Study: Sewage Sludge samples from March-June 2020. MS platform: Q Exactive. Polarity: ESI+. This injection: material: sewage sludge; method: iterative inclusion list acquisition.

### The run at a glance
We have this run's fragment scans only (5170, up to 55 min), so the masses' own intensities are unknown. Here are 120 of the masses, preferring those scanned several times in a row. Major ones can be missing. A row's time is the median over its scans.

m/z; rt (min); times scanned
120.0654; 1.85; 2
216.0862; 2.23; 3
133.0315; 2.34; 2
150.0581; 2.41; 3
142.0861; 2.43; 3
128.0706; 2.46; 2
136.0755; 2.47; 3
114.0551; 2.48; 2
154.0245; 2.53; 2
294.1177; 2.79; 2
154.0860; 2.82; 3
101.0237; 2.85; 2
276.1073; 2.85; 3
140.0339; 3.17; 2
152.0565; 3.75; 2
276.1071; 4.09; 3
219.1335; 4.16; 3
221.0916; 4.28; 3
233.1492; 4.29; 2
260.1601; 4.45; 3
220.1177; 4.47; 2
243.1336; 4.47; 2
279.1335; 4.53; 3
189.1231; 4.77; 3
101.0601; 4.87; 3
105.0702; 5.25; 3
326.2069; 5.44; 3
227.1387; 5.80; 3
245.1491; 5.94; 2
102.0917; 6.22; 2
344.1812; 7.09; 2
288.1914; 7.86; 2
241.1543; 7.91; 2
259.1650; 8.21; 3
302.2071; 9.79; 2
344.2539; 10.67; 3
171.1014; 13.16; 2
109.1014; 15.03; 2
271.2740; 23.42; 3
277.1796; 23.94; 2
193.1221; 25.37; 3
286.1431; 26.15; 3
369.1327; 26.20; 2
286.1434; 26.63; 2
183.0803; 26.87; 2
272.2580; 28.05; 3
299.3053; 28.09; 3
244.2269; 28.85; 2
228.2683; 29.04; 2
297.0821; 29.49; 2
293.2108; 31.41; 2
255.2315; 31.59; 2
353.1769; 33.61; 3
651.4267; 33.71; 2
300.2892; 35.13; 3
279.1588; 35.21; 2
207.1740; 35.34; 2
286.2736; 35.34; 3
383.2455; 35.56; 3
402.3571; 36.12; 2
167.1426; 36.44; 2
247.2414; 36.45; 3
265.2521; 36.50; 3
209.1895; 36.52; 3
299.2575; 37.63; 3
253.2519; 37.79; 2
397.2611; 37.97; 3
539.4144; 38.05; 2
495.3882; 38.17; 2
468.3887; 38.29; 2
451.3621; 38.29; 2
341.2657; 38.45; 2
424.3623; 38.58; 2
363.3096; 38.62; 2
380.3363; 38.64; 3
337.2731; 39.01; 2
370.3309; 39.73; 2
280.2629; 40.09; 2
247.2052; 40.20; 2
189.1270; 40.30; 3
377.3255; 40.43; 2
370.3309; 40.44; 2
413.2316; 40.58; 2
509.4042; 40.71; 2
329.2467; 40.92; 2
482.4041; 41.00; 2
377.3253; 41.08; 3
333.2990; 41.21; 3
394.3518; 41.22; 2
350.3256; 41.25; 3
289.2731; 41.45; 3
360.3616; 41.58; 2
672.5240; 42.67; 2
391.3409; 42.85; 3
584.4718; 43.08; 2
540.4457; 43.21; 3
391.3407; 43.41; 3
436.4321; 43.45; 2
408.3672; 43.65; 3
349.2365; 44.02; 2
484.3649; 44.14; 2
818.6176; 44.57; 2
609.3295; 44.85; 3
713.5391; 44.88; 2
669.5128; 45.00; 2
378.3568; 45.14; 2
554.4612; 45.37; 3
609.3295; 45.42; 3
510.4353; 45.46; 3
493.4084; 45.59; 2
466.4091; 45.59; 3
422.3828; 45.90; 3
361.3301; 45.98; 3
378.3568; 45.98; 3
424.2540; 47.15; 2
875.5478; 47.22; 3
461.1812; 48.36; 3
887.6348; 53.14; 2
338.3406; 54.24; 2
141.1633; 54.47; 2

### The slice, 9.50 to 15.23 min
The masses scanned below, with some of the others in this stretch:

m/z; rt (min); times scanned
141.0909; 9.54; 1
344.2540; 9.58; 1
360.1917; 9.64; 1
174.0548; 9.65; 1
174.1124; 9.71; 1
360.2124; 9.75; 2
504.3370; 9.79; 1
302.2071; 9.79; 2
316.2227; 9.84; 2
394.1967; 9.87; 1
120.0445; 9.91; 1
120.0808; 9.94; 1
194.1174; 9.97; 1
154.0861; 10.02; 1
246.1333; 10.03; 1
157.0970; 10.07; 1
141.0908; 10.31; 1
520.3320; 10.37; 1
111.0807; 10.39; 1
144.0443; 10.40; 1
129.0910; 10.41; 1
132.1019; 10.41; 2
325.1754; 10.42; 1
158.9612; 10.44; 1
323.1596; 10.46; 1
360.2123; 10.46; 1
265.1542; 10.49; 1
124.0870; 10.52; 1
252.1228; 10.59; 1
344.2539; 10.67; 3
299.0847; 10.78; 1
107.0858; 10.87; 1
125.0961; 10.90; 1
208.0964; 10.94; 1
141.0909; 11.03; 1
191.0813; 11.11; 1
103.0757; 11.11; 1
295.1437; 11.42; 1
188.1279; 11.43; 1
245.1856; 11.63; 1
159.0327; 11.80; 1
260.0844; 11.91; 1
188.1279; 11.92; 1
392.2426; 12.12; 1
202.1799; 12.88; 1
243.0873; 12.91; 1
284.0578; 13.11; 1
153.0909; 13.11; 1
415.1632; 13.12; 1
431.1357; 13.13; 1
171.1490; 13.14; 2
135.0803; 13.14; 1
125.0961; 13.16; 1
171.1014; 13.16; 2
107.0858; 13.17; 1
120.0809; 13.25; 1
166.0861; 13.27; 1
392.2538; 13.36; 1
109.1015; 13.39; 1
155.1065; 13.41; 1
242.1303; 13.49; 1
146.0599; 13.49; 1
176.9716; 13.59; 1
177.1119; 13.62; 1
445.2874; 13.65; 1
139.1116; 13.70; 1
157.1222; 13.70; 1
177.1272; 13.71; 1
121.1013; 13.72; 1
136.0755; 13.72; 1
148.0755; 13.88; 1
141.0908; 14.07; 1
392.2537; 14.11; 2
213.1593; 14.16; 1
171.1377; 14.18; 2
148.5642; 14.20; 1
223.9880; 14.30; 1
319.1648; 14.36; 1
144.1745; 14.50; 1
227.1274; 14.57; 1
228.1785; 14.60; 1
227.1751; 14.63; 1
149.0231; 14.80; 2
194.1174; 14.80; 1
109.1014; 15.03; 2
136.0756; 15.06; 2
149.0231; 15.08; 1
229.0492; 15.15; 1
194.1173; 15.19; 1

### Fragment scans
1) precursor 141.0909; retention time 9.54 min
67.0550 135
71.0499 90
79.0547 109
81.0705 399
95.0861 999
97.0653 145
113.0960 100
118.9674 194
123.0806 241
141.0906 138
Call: Composition C8H13O2+; not identified further.
Ranked candidates:
5-Oxooctanoic acid, CCCC(=O)CCCC(=O)O as [M+H-H2O]+ (9%)
4-methyl-5-propyl-3H-furan-2-one, CCCC1=C(C)CC(=O)O1 as [M+H]+ (4%)
2,2,4,4-Tetramethylcyclobutanedione, CC1(C)C(=O)C(C)(C)C1=O as [M+H]+ (4%)
not listed (83%)
Peaks:
141.0906 precursor
123.0806 C8H11O+
113.0960 C7H13O+
97.0653 C6H9O+
95.0861 C7H11+
81.0705 C6H9+
79.0547 C6H7+
71.0499 C4H7O+
67.0550 C5H7+

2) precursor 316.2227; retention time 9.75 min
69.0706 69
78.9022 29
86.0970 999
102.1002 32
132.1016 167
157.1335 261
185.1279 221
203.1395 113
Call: C15H30N3O4+; most likely C15H29N3O4 as [M+H]+. No structure assigned.
Ranked candidates for C15H29N3O4 [M+H]+:
Leu-Ala-Leu, CC(C)CC(N)C(=O)NC(C)C(=O)NC(CC(C)C)C(=O)O (13%)
not listed (87%)
Peaks:
203.1395 C9H19N2O3+
157.1335 C8H17N2O+
132.1016 C6H14NO2+
86.0970 C5H12N+
69.0706 C5H9+

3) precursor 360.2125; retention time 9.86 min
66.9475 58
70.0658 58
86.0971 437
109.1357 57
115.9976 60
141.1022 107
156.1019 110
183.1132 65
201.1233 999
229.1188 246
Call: C16H30N3O6+; most likely C16H29N3O6 as [M+H]+. No structure assigned. Class: Polypeptides.
Peaks:
229.1188 C10H17N2O4+
201.1233 C9H17N2O3+
183.1132 C9H15N2O2+
156.1019 C8H14NO2+
141.1022 C7H13N2O+
115.9976 C3H2NO4+
86.0971 C5H12N+
70.0658 C4H8N+

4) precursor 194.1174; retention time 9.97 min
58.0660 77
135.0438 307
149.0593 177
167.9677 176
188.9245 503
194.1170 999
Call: Composition C11H16NO2+; not identified further.

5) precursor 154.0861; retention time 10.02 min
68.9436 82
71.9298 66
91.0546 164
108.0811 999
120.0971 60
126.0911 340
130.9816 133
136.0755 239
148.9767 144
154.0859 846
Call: Best ion formula, uncertain: C8H12NO2+. The call may need more than this one scan.
Peaks:
154.0859 precursor
136.0755 C8H10NO+
126.0911 C7H12NO+
108.0811 C7H10N+
91.0546 C7H7+

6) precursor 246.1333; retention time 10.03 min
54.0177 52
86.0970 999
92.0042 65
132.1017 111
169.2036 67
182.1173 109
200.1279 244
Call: C11H20NO5+; most likely C11H19NO5 as [M+H]+. No structure assigned.
Ranked candidates for C11H19NO5 [M+H]+:
2-(4-carboxybutanoylamino)-4-methylpentanoic acid, CC(C)CC(NC(=O)CCCC(=O)O)C(=O)O (16%)
not listed (84%)
Peaks:
200.1279 C10H18NO3+
182.1173 C10H16NO2+
132.1017 C6H14NO2+
86.0970 C5H12N+

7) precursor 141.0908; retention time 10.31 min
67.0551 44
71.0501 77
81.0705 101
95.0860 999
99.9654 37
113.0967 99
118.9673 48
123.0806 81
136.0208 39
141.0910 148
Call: Composition C8H13O2+; not identified further.
Peaks:
141.0910 precursor
123.0806 C8H11O+
113.0967 C7H13O+
95.0860 C7H11+
81.0705 C6H9+
71.0501 C4H7O+
67.0551 C5H7+

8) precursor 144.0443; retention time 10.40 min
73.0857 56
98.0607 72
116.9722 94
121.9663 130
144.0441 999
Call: Reads as inorganic or metal-containing ion. A better scan would help confirm this.

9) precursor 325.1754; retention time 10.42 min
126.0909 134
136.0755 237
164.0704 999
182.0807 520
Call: Best ion formula, uncertain: C16H25N2O5+. The call may need more than this one scan.
Peaks:
182.0807 C9H12NO3+
164.0704 C9H10NO2+
136.0755 C8H10NO+
126.0909 C7H12NO+

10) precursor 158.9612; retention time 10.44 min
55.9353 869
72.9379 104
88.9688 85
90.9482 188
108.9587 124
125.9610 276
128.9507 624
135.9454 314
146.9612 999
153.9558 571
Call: Reads as inorganic or metal-containing ion.

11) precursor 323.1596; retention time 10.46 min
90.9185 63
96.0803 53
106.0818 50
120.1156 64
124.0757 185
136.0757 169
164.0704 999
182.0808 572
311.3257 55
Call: Best ion formula, uncertain: C16H23N2O5+.
Peaks:
182.0808 C9H12NO3+
164.0704 C9H10NO2+
136.0757 C8H10NO+
124.0757 C7H10NO+
96.0803 C6H10N+

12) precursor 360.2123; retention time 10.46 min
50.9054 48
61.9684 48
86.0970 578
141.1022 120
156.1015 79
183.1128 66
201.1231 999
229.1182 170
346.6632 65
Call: C16H30N3O6+; most likely C16H29N3O6 as [M+H]+. No structure assigned. Class: Polypeptides.
Ranked candidates for C16H29N3O6 [M+H]+:
Asp-Ile-Ile, CCC(C)C(NC(=O)C(NC(=O)C(N)CC(=O)O)C(C)CC)C(=O)O (11%)
Asp-Leu-Ile, CCC(C)C(NC(=O)C(CC(C)C)NC(=O)C(N)CC(=O)O)C(=O)O (8%)
Asp-Leu-Leu, CC(C)CC(NC(=O)C(CC(C)C)NC(=O)C(N)CC(=O)O)C(=O)O (7%)
Asp-Ile-Leu, CCC(C)C(NC(=O)C(N)CC(=O)O)C(=O)NC(CC(C)C)C(=O)O (7%)
not listed (67%)
Peaks:
229.1182 C10H17N2O4+
201.1231 C9H17N2O3+
183.1128 C9H15N2O2+
156.1015 C8H14NO2+
141.1022 C7H13N2O+
86.0970 C5H12N+

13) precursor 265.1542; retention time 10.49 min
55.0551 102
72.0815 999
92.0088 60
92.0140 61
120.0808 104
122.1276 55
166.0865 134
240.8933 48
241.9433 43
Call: [M+H]+ of C14H20N2O3; probably Valylphenylalanine, CC(C)C(N)C(=O)NC(Cc1ccccc1)C(=O)O or a near isomer.
Peaks:
166.0865 C9H12NO2+
120.0808 C8H10N+
72.0815 C4H10N+
55.0551 C4H7+

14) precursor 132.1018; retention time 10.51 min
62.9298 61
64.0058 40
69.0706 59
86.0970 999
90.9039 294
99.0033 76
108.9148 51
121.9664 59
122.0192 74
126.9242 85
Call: [M+H]+ of C6H13NO2; a weak lead is Leucine, CC(C)CC(N)C(=O)O or something close to it.
Peaks:
86.0970 C5H12N+
69.0706 C5H9+

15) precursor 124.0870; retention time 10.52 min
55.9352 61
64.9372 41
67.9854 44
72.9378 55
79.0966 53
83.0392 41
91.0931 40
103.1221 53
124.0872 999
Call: Best ion formula, uncertain: C6H10N3+. A better scan would help confirm this.

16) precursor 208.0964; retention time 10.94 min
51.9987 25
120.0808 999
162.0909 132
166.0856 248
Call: Tentatively N-acetylphenylalanine, CC(=O)NC(Cc1ccccc1)C(=O)O (C11H13NO3, [M+H]+). The call may need more than this one scan.
Ranked candidates for C11H13NO3 [M+H]+:
N-acetylphenylalanine, CC(=O)NC(Cc1ccccc1)C(=O)O (57%)
not listed (43%)
Peaks:
162.0909 C10H12NO+
120.0808 C8H10N+

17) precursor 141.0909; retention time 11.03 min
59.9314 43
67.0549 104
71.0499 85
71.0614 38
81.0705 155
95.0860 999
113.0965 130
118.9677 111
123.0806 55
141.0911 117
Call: Composition C8H13O2+; not identified further.
Ranked candidates:
5-Oxooctanoic acid, CCCC(=O)CCCC(=O)O as [M+H-H2O]+ (9%)
4-methyl-5-propyl-3H-furan-2-one, CCCC1=C(C)CC(=O)O1 as [M+H]+ (4%)
2,2,4,4-Tetramethylcyclobutanedione, CC1(C)C(=O)C(C)(C)C1=O as [M+H]+ (4%)
not listed (83%)
Peaks:
141.0911 precursor
123.0806 C8H11O+
113.0965 C7H13O+
95.0860 C7H11+
81.0705 C6H9+
71.0499 C4H7O+
67.0549 C5H7+

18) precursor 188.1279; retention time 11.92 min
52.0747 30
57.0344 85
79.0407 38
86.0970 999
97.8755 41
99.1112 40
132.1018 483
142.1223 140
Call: C9H18NO3+; most likely C9H17NO3 as [M+H]+. No structure assigned. Class: Carboxylic acids and derivatives.
Ranked candidates for C9H17NO3 [M+H]+:
4-methyl-2-(propanoylamino)pentanoic acid, CCC(=O)NC(CC(C)C)C(=O)O (22%)
not listed (78%)
Peaks:
142.1223 C8H16NO+
132.1018 C6H14NO2+
86.0970 C5H12N+
57.0344 C3H5O+

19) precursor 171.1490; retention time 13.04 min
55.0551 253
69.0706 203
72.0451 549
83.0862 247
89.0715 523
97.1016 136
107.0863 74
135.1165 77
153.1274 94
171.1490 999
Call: C9H19N2O+; most likely C9H18N2O as [M+H]+. No structure assigned.
Ranked candidates for C9H18N2O [M+H]+:
3-Cyclohexyl-1,1-dimethylurea, CN(C)C(=O)NC1CCCCC1 (49%)
not listed (51%)
Peaks:
171.1490 precursor
107.0863 C8H11+
97.1016 C7H13+
89.0715 C3H9N2O+
83.0862 C6H11+
72.0451 C3H6NO+
69.0706 C5H9+
55.0551 C4H7+

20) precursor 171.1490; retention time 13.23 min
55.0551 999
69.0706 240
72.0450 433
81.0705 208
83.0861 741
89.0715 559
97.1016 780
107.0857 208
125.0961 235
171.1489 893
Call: Composition C9H19N2O+; not identified further.
Peaks:
171.1489 precursor
125.0961 C8H13O+
107.0857 C8H11+
97.1016 C7H13+
89.0715 C3H9N2O+
83.0861 C6H11+
81.0705 C6H9+
72.0450 C3H6NO+
69.0706 C5H9+
55.0551 C4H7+

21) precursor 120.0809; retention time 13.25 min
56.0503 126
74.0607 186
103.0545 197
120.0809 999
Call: Composition C8H10N+; not identified further.
Peaks:
120.0809 precursor
103.0545 C8H7+
56.0503 C3H6N+

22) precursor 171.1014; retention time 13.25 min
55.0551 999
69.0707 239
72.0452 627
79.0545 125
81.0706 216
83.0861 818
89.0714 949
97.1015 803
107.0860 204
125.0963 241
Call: Composition C9H15O3+; not identified further.
Ranked candidates:
Azelaic acid, O=C(O)CCCCCCCC(=O)O as [M+H-H2O]+ (21%)
4-hydroxybut-2-enyl 3-methylbut-2-enoate, CC(C)=CC(=O)OCC=CCO as [M+H]+ (7%)
not listed (72%)
Peaks:
125.0963 C8H13O+
107.0860 C8H11+
97.1015 C7H13+
83.0861 C6H11+
81.0706 C6H9+
79.0545 C6H7+
69.0707 C5H9+
55.0551 C4H7+

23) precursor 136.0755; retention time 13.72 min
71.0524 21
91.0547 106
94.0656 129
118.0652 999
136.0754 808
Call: Composition C8H10NO+; not identified further.
Peaks:
136.0754 precursor
118.0652 C8H8N+
94.0656 C6H8N+
91.0547 C7H7+

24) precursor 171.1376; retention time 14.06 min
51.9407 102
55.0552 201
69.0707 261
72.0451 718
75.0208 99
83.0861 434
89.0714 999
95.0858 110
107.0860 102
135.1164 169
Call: C10H19O2+; most likely C10H18O2 as [M+H]+. No structure assigned.

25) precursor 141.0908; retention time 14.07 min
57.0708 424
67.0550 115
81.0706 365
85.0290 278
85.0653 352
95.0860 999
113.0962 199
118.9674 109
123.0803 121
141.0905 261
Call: Composition C8H13O2+; not identified further.
Ranked candidates for C8H14O3 [M+H-H2O]+:
4-keto-n-caprylic acid, CCCCC(=O)CCC(=O)O (32%)
not listed (68%)
Peaks:
141.0905 precursor
123.0803 C8H11O+
113.0962 C7H13O+
95.0860 C7H11+
85.0653 C5H9O+
85.0290 C4H5O2+
81.0706 C6H9+
67.0550 C5H7+
57.0708 C4H9+

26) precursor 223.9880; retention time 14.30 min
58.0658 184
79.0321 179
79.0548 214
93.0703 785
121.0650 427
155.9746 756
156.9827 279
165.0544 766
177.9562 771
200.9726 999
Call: No formula scored well. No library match.

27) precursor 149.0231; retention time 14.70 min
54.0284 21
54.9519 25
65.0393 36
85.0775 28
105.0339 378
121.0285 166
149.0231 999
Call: Composition C8H5O3+; not identified further.
Peaks:
149.0231 precursor
121.0285 C7H5O2+
105.0339 C7H5O+
65.0393 C5H5+

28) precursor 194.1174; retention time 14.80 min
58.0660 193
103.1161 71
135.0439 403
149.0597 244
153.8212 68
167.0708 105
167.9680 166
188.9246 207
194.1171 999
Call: Composition C11H16NO2+; not identified further.
Ranked candidates for C11H15NO2 [M+H]+:
3,4-Methylenedioxy-N-methylamphetamine (MDMA), CNC(C)Cc1ccc2c(c1)OCO2 (41%)
1,3-Benzodioxolylbutanamine, CCC(N)Cc1ccc2c(c1)OCO2 (7%)
Lobivine, CN(C)CCc1ccc2c(c1)OCO2 (6%)
3,4-Methylenedioxyphentermine, CC(C)(N)Cc1ccc2c(c1)OCO2 (4%)
not listed (42%)
Peaks:
194.1171 precursor
149.0597 C9H9O2+
135.0439 C8H7O2+
58.0660 C3H8N+

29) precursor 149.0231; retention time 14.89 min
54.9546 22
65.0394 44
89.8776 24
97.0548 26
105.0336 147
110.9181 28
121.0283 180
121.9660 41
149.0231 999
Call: Composition C8H5O3+; not identified further.
Peaks:
149.0231 precursor
121.0283 C7H5O2+
105.0336 C7H5O+
65.0394 C5H5+

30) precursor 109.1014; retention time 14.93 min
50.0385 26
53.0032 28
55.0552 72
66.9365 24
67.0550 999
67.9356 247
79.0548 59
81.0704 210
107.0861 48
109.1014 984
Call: Composition C8H13+; not identified further.
Peaks:
109.1014 precursor
81.0704 C6H9+
79.0548 C6H7+
67.0550 C5H7+
55.0552 C4H7+

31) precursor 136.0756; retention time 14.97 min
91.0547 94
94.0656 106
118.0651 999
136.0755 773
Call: Composition C8H10NO+; not identified further.
Peaks:
136.0755 precursor
118.0651 C8H8N+
94.0656 C6H8N+
91.0547 C7H7+

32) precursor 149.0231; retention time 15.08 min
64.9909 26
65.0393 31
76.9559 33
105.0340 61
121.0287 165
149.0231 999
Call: Composition C8H5O3+; not identified further.
Peaks:
149.0231 precursor
121.0287 C7H5O2+
105.0340 C7H5O+
65.0393 C5H5+

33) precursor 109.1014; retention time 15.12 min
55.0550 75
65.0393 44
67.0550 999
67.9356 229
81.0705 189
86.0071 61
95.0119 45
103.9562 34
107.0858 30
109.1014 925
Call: Composition C8H13+; not identified further.
Peaks:
109.1014 precursor
81.0705 C6H9+
67.0550 C5H7+
65.0393 C5H5+
55.0550 C4H7+

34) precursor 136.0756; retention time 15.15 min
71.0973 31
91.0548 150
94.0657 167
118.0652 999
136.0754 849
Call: Composition C8H10NO+; not identified further.
Peaks:
136.0754 precursor
118.0652 C8H8N+
94.0657 C6H8N+
91.0548 C7H7+

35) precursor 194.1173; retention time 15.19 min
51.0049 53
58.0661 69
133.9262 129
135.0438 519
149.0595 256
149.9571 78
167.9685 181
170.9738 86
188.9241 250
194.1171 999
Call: Composition C11H16NO2+; not identified further.
Ranked candidates for C11H15NO2 [M+H]+:
3,4-Methylenedioxy-N-methylamphetamine (MDMA), CNC(C)Cc1ccc2c(c1)OCO2 (42%)
1,3-Benzodioxolylbutanamine, CCC(N)Cc1ccc2c(c1)OCO2 (7%)
Lobivine, CN(C)CCc1ccc2c(c1)OCO2 (6%)
3,4-Methylenedioxyphentermine, CC(C)(N)Cc1ccc2c(c1)OCO2 (4%)
not listed (41%)
Peaks:
194.1171 precursor
149.0595 C9H9O2+
135.0438 C8H7O2+
58.0661 C3H8N+

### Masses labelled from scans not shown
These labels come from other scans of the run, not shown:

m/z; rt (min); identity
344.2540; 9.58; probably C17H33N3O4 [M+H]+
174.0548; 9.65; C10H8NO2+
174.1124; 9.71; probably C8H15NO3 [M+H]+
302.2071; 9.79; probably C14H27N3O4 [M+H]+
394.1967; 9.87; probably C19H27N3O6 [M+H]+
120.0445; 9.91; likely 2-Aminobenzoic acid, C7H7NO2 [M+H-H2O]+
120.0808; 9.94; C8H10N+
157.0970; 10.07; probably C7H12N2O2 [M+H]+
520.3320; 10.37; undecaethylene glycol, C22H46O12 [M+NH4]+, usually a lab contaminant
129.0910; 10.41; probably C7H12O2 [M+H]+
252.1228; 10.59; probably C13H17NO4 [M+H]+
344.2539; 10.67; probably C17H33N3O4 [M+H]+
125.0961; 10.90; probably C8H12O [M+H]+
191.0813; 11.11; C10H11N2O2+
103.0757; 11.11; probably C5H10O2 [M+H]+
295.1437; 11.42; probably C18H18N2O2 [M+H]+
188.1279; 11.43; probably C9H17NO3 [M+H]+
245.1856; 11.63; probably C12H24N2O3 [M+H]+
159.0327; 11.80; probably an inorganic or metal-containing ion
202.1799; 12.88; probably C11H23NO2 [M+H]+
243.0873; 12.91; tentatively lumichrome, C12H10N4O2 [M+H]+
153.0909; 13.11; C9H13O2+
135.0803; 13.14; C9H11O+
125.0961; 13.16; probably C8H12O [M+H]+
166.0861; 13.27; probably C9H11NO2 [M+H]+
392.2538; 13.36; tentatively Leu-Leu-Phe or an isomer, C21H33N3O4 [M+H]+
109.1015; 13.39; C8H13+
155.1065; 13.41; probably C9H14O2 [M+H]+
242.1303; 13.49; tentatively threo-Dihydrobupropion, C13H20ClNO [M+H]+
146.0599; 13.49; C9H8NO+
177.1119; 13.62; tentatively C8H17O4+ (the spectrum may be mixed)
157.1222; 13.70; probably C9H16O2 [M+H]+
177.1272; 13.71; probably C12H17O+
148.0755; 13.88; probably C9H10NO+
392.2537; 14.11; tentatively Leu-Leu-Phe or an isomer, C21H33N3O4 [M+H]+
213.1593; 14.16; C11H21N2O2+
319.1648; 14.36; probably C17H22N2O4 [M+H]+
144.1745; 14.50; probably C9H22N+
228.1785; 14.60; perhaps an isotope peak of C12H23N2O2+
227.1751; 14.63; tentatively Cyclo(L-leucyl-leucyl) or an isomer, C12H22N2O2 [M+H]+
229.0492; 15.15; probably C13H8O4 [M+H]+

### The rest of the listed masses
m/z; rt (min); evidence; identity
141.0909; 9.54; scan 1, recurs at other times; C8H13O2+ (perhaps background, or a peak's tail)
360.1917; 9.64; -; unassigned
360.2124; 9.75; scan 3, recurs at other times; probably C16H29N3O6 [M+H]+ (perhaps background, or a peak's tail)
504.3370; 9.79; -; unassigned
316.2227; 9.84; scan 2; probably C15H29N3O4 [M+H]+
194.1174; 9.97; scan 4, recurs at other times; probably C11H16NO2+ (perhaps background, or a peak's tail)
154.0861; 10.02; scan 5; tentatively C8H12NO2+
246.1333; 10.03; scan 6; probably C11H19NO5 [M+H]+
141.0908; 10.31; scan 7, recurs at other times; C8H13O2+ (perhaps background, or a peak's tail)
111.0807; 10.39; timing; probably [M+H-H2O]+ of the molecule that gives 129.0910 (C7H12O2)
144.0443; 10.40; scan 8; probably an inorganic or metal-containing ion
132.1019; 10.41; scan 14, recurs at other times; tentatively Leucine or an isomer, C6H13NO2 [M+H]+ (perhaps background, or a peak's tail)
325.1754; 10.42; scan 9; tentatively C16H25N2O5+
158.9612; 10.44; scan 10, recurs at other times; probably an inorganic or metal-containing ion (perhaps background, or a peak's tail)
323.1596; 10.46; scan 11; tentatively C16H23N2O5+
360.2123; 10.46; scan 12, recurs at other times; probably C16H29N3O6 [M+H]+ (perhaps background, or a peak's tail)
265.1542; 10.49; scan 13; likely Valylphenylalanine or an isomer, C14H20N2O3 [M+H]+
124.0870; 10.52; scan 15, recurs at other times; tentatively C6H10N3+ (perhaps background, or a peak's tail)
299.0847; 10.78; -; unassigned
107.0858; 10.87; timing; probably [M+H-H2O]+ of the molecule that gives 125.0961 (C8H12O)
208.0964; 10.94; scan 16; tentatively N-acetylphenylalanine, C11H13NO3 [M+H]+
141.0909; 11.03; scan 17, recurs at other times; C8H13O2+ (perhaps background, or a peak's tail)
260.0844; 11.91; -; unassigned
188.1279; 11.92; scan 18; probably C9H17NO3 [M+H]+
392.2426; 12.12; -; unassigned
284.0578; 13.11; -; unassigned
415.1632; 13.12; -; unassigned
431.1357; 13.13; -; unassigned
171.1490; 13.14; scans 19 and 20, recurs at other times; probably C9H18N2O [M+H]+ (perhaps background, or a peak's tail)
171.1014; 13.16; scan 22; C9H15O3+
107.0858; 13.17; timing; probably [M+H-H2O]+ of the molecule that gives 125.0961 (C8H12O)
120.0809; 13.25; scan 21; C8H10N+
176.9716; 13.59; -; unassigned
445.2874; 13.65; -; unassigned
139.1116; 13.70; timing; probably [M+H-H2O]+ of the molecule that gives 157.1222 (C9H16O2)
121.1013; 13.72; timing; probably [M+H-2H2O]+ of the molecule that gives 157.1222 (C9H16O2)
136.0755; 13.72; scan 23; C8H10NO+
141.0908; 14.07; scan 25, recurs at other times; C8H13O2+ (perhaps background, or a peak's tail)
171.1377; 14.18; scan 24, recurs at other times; probably C10H18O2 [M+H]+ (perhaps background, or a peak's tail)
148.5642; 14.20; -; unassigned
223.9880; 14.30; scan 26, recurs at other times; unassigned (perhaps background, or a peak's tail)
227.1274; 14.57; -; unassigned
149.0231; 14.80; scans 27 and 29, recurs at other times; C8H5O3+ (perhaps background, or a peak's tail)
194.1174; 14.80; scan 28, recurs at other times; C11H16NO2+ (perhaps background, or a peak's tail)
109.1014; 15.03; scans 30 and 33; C8H13+
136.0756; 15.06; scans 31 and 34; C8H10NO+
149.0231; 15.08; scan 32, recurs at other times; C8H5O3+ (perhaps background, or a peak's tail)
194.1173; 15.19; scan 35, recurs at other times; C11H16NO2+ (perhaps background, or a peak's tail)

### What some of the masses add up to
- At 10.41 min, 2 masses probably come from one molecule, C7H12O2: 129.0910 [M+H]+ and 111.0807 [M+H-H2O]+.
- At 10.90 min, 2 masses probably come from one molecule, C8H12O: 125.0961 [M+H]+ and 107.0858 [M+H-H2O]+.
- At 13.16 min, 2 masses probably come from one molecule, C8H12O: 125.0961 [M+H]+ and 107.0858 [M+H-H2O]+.
- At 13.70 min, 3 masses probably come from one molecule, C9H16O2: 157.1222 [M+H]+, 139.1116 [M+H-H2O]+ and 121.1013 [M+H-2H2O]+.